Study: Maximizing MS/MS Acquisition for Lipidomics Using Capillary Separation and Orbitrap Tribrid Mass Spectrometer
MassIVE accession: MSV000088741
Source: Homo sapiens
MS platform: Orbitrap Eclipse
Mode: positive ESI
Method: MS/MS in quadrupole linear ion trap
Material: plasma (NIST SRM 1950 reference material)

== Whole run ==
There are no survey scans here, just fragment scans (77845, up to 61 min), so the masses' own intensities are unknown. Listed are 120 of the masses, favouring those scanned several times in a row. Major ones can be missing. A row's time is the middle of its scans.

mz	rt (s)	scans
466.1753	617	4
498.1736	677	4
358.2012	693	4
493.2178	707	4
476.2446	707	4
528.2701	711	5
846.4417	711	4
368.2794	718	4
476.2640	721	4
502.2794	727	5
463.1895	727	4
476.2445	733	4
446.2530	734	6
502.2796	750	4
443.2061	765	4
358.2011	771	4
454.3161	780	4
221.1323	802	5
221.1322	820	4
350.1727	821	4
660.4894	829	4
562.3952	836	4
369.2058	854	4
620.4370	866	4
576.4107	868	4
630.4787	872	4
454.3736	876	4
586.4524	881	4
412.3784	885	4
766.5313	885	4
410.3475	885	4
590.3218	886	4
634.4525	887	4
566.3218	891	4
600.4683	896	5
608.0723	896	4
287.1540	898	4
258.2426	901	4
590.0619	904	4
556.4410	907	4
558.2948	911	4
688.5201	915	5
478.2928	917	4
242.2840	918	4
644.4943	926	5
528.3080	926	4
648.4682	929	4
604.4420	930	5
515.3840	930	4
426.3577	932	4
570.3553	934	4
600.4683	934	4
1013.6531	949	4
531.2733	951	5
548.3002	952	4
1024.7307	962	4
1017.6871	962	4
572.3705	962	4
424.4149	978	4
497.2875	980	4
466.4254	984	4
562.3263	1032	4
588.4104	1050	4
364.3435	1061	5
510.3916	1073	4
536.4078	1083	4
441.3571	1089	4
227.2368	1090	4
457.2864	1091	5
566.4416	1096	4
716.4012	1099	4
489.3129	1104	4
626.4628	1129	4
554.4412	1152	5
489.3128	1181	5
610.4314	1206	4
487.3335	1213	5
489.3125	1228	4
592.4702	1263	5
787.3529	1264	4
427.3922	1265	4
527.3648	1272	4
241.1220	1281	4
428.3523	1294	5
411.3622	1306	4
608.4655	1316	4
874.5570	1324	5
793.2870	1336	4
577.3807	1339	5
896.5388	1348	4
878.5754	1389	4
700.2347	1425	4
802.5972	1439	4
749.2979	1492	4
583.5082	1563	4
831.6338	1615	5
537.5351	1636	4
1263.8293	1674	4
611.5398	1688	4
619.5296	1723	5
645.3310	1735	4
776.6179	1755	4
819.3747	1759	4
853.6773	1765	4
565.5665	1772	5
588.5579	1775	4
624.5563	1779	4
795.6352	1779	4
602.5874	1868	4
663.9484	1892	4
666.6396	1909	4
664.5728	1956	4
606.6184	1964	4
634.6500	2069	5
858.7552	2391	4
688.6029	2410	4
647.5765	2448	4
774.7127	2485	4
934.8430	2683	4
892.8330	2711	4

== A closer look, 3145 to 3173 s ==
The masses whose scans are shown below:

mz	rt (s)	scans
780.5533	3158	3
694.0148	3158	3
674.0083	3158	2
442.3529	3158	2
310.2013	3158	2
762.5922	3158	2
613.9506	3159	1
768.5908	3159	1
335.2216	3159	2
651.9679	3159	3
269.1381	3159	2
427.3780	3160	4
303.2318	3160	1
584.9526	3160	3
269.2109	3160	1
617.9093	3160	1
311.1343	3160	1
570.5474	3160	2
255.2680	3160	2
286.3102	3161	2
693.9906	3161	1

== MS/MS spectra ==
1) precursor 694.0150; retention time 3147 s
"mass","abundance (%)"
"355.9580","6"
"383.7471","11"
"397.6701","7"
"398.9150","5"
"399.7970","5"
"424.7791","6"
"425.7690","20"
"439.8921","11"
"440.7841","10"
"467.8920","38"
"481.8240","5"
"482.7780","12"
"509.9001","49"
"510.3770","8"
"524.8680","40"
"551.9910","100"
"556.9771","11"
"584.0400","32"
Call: Likely inorganic or metal-containing ion.

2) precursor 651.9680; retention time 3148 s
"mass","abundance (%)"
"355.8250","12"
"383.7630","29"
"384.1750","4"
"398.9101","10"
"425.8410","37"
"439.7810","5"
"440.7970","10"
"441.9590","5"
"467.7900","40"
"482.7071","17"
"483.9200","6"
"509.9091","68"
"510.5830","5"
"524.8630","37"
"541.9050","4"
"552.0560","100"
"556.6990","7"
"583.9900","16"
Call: Likely inorganic or metal-containing ion.

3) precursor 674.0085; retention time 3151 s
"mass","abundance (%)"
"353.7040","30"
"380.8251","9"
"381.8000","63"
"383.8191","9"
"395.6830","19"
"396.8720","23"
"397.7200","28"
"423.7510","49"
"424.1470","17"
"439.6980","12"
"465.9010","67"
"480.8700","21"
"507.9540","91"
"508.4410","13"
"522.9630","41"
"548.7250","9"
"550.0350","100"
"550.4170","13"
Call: Likely inorganic or metal-containing ion.

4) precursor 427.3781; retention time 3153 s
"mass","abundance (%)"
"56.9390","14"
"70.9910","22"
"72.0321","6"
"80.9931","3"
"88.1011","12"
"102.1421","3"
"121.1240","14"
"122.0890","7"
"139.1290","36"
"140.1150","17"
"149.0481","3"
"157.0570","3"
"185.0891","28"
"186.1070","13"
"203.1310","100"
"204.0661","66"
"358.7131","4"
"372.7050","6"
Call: Composition C26H51O4+; not identified further. This scan alone may not settle the call. Much of the strong signal is not assigned to this ion.

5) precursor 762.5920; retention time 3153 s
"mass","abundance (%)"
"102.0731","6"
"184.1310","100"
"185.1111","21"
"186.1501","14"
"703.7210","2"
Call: Tentative composition C42H83NO8P+. The selected precursor is its M+2 isotope peak.

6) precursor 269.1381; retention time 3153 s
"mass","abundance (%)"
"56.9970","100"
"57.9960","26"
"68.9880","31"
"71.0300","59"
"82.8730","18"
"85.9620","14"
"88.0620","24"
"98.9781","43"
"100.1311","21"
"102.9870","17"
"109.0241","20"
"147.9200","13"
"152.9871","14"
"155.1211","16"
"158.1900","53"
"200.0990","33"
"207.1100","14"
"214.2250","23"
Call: No confident formula. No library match.

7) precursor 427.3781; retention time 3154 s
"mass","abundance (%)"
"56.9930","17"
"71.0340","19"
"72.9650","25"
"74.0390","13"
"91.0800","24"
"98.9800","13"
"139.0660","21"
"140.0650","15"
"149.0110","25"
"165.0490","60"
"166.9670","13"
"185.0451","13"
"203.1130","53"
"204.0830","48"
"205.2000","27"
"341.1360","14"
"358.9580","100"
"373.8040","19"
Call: Composition C26H51O4+; not identified further. This scan alone may not settle the call. Much of the strong signal is not assigned to this ion.

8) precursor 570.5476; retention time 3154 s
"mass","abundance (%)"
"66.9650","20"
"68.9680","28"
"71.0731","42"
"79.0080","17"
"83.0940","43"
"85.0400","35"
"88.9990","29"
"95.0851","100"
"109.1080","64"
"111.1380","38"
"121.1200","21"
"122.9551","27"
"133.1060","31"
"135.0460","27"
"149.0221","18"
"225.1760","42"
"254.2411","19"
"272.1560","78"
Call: No confident formula. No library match.

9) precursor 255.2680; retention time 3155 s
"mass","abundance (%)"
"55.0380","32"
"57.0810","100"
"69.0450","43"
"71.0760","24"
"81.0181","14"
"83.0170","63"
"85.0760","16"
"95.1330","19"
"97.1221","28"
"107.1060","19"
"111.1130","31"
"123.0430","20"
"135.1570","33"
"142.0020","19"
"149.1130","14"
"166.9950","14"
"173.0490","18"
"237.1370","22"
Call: No confident formula. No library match.

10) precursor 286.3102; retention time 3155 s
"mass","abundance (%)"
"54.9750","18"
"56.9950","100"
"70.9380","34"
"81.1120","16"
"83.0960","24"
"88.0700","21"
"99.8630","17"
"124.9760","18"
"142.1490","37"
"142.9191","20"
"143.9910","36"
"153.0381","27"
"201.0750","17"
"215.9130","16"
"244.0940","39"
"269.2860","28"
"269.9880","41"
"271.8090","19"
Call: Tentative composition C18H40NO+. Much of the strong signal is not assigned to this ion.

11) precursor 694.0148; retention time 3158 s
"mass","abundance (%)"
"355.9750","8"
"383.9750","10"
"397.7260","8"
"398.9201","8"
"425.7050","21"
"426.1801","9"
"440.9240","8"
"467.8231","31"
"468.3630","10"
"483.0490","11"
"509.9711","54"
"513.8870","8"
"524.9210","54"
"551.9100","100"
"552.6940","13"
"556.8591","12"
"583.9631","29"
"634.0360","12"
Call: Likely inorganic or metal-containing ion.

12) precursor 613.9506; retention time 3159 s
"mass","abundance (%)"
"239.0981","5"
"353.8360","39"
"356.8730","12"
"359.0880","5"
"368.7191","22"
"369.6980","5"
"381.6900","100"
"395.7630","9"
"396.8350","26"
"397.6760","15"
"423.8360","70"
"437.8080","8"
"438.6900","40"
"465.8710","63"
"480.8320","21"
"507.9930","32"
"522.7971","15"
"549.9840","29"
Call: Likely inorganic or metal-containing ion.

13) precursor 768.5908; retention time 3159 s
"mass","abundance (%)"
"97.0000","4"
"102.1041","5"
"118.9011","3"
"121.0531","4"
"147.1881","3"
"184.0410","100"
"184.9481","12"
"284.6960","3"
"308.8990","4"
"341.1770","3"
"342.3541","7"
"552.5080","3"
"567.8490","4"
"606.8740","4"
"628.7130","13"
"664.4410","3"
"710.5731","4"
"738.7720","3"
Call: Tentative composition C44H83NO7P+.

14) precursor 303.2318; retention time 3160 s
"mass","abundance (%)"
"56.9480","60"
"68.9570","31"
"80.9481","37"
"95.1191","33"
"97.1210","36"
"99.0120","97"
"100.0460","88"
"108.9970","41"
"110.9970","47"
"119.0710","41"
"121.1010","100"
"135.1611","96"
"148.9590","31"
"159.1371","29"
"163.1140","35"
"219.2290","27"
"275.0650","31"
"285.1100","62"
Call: Composition C20H31O2+; not identified further. Much of the strong signal is not assigned to this ion.

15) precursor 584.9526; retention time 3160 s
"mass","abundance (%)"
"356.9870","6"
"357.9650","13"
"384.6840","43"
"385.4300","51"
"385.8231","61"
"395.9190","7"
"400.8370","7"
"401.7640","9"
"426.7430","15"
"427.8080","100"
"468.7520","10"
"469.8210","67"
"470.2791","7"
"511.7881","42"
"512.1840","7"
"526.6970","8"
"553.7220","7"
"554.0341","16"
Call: Likely inorganic or metal-containing ion.

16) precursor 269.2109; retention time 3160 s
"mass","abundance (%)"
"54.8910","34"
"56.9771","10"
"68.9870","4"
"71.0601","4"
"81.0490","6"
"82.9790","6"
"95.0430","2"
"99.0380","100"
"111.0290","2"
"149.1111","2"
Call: Tentative composition C16H29O3+. Another ion of the same compound would help confirm this. Much of the strong signal is not assigned to this ion.

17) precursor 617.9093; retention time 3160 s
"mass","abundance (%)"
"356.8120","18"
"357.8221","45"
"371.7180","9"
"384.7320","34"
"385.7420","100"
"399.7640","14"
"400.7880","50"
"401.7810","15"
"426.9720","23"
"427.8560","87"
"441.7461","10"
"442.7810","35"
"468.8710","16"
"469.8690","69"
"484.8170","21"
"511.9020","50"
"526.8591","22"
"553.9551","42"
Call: Likely inorganic or metal-containing ion.

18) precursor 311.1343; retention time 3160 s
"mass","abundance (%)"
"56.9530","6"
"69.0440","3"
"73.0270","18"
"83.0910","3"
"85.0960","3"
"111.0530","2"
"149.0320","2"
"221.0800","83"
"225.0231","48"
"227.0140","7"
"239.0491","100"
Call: Likely siloxane background ion. This scan alone may not settle the call.

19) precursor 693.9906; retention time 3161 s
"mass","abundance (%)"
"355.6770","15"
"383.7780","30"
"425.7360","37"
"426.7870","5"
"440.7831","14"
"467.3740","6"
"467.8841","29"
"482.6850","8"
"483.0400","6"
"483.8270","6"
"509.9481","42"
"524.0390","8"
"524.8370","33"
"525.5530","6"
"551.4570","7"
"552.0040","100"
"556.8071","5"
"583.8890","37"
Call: Likely inorganic or metal-containing ion.

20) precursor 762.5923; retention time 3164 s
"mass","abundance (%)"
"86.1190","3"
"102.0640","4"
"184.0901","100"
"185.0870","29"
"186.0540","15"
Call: Tentative composition C42H83NO8P+. The selected precursor is its M+2 isotope peak.

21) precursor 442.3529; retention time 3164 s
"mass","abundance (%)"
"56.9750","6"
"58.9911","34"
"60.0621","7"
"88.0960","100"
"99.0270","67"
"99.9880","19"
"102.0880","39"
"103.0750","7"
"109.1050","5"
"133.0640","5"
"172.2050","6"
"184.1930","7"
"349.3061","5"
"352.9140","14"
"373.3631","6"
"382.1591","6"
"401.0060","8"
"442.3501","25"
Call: No confident formula. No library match.

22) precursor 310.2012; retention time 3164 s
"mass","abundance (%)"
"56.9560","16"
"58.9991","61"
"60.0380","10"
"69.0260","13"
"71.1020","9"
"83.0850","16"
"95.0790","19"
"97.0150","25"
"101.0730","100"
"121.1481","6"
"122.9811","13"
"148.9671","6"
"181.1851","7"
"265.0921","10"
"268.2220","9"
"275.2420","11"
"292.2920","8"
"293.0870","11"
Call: Tentative composition C17H28NO4+. Much of the strong signal is not assigned to this ion.

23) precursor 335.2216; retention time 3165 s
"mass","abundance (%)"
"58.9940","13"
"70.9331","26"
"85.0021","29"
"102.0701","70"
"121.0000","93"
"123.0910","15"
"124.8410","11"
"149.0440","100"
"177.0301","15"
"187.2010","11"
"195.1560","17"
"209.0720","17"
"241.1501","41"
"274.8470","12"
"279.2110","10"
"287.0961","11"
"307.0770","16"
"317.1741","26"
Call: No confident formula. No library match.

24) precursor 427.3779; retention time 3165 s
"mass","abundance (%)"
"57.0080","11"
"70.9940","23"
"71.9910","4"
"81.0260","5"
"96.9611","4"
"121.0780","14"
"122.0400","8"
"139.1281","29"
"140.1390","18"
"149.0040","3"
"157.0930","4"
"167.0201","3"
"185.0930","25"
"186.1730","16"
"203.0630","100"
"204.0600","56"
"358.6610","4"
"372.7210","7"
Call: Tentative composition C26H51O4+. This scan alone may not settle the call. Much of the strong signal is not assigned to this ion.

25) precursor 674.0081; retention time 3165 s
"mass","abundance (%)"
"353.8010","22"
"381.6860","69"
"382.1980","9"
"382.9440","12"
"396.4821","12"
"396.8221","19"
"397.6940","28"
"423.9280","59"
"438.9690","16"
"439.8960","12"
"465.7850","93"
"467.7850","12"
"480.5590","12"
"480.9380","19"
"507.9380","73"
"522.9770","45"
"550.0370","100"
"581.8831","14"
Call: Likely inorganic or metal-containing ion.

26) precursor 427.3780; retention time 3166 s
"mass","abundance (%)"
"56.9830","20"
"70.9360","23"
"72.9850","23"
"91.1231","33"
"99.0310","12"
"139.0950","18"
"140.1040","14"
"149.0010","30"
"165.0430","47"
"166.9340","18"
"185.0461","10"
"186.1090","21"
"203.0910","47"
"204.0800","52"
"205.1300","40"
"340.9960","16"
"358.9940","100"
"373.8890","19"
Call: Composition C26H51O4+; not identified further. This scan alone may not settle the call. Much of the strong signal is not assigned to this ion.

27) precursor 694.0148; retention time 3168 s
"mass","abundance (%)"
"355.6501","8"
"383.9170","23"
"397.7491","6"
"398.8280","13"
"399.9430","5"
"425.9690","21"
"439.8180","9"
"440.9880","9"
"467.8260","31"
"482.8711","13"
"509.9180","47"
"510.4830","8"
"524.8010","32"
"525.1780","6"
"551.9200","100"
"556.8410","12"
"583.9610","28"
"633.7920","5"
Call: Likely inorganic or metal-containing ion.

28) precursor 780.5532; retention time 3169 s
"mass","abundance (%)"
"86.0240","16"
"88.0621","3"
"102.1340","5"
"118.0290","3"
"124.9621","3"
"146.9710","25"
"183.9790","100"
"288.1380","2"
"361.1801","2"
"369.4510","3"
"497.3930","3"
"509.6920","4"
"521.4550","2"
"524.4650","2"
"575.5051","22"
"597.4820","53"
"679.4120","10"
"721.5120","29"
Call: A weak lead: PC 36:5, C44H79NO8P, [M]+.
Peak assignments:
  721.5120 = C42H74O7P+ (C2H5NO lost)
  597.4820 = C32H70O7P+
  575.5051 = C40H65NO+•
  146.9710 = C3H2NO4P+•
  86.0240 = C3H4NO2+

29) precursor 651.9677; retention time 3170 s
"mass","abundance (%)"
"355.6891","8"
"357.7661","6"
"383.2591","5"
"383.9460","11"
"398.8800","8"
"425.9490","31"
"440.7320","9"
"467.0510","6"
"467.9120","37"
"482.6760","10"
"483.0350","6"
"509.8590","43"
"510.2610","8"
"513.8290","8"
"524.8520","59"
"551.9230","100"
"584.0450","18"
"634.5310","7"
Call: Likely inorganic or metal-containing ion.

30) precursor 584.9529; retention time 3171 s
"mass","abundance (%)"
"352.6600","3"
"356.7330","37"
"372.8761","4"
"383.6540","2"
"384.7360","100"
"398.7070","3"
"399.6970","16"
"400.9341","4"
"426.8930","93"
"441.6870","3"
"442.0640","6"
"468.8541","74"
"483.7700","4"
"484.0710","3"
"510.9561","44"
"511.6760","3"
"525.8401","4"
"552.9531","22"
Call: Likely inorganic or metal-containing ion.

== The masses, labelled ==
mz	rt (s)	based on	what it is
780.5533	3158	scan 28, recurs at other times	tentatively PC 36:5, C44H79NO8P [M]+ (perhaps background, or a peak's tail)
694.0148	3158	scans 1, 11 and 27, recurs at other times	probably an inorganic or metal-containing ion (perhaps background, or a peak's tail)
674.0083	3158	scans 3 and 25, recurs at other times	probably an inorganic or metal-containing ion (perhaps background, or a peak's tail)
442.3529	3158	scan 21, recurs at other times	unknown (perhaps background, or a peak's tail)
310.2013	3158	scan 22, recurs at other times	tentatively C17H28NO4+ (the spectrum may be mixed) (perhaps background, or a peak's tail)
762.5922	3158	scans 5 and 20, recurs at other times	perhaps an isotope peak of C42H83NO8P+ (perhaps background, or a peak's tail)
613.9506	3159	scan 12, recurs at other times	probably an inorganic or metal-containing ion (perhaps background, or a peak's tail)
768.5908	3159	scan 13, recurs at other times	tentatively C44H83NO7P+ (perhaps background, or a peak's tail)
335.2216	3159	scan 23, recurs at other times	unknown (perhaps background, or a peak's tail)
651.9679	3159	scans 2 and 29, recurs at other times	probably an inorganic or metal-containing ion (perhaps background, or a peak's tail)
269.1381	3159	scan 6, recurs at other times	unknown (perhaps background, or a peak's tail)
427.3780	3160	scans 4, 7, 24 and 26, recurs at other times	probably C26H51O4+ (the spectrum may be mixed) (perhaps background, or a peak's tail)
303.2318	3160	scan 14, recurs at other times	probably C20H31O2+ (the spectrum may be mixed) (perhaps background, or a peak's tail)
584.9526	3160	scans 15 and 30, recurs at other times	probably an inorganic or metal-containing ion (perhaps background, or a peak's tail)
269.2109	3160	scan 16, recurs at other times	tentatively C16H29O3+ (the spectrum may be mixed) (perhaps background, or a peak's tail)
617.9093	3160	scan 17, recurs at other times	probably an inorganic or metal-containing ion (perhaps background, or a peak's tail)
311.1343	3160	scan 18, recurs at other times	probably a siloxane background ion (perhaps background, or a peak's tail)
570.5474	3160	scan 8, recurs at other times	unknown (perhaps background, or a peak's tail)
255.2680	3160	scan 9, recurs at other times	unknown (perhaps background, or a peak's tail)
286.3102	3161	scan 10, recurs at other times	tentatively C18H40NO+ (the spectrum may be mixed) (perhaps background, or a peak's tail)
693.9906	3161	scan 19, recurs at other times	probably an inorganic or metal-containing ion (perhaps background, or a peak's tail)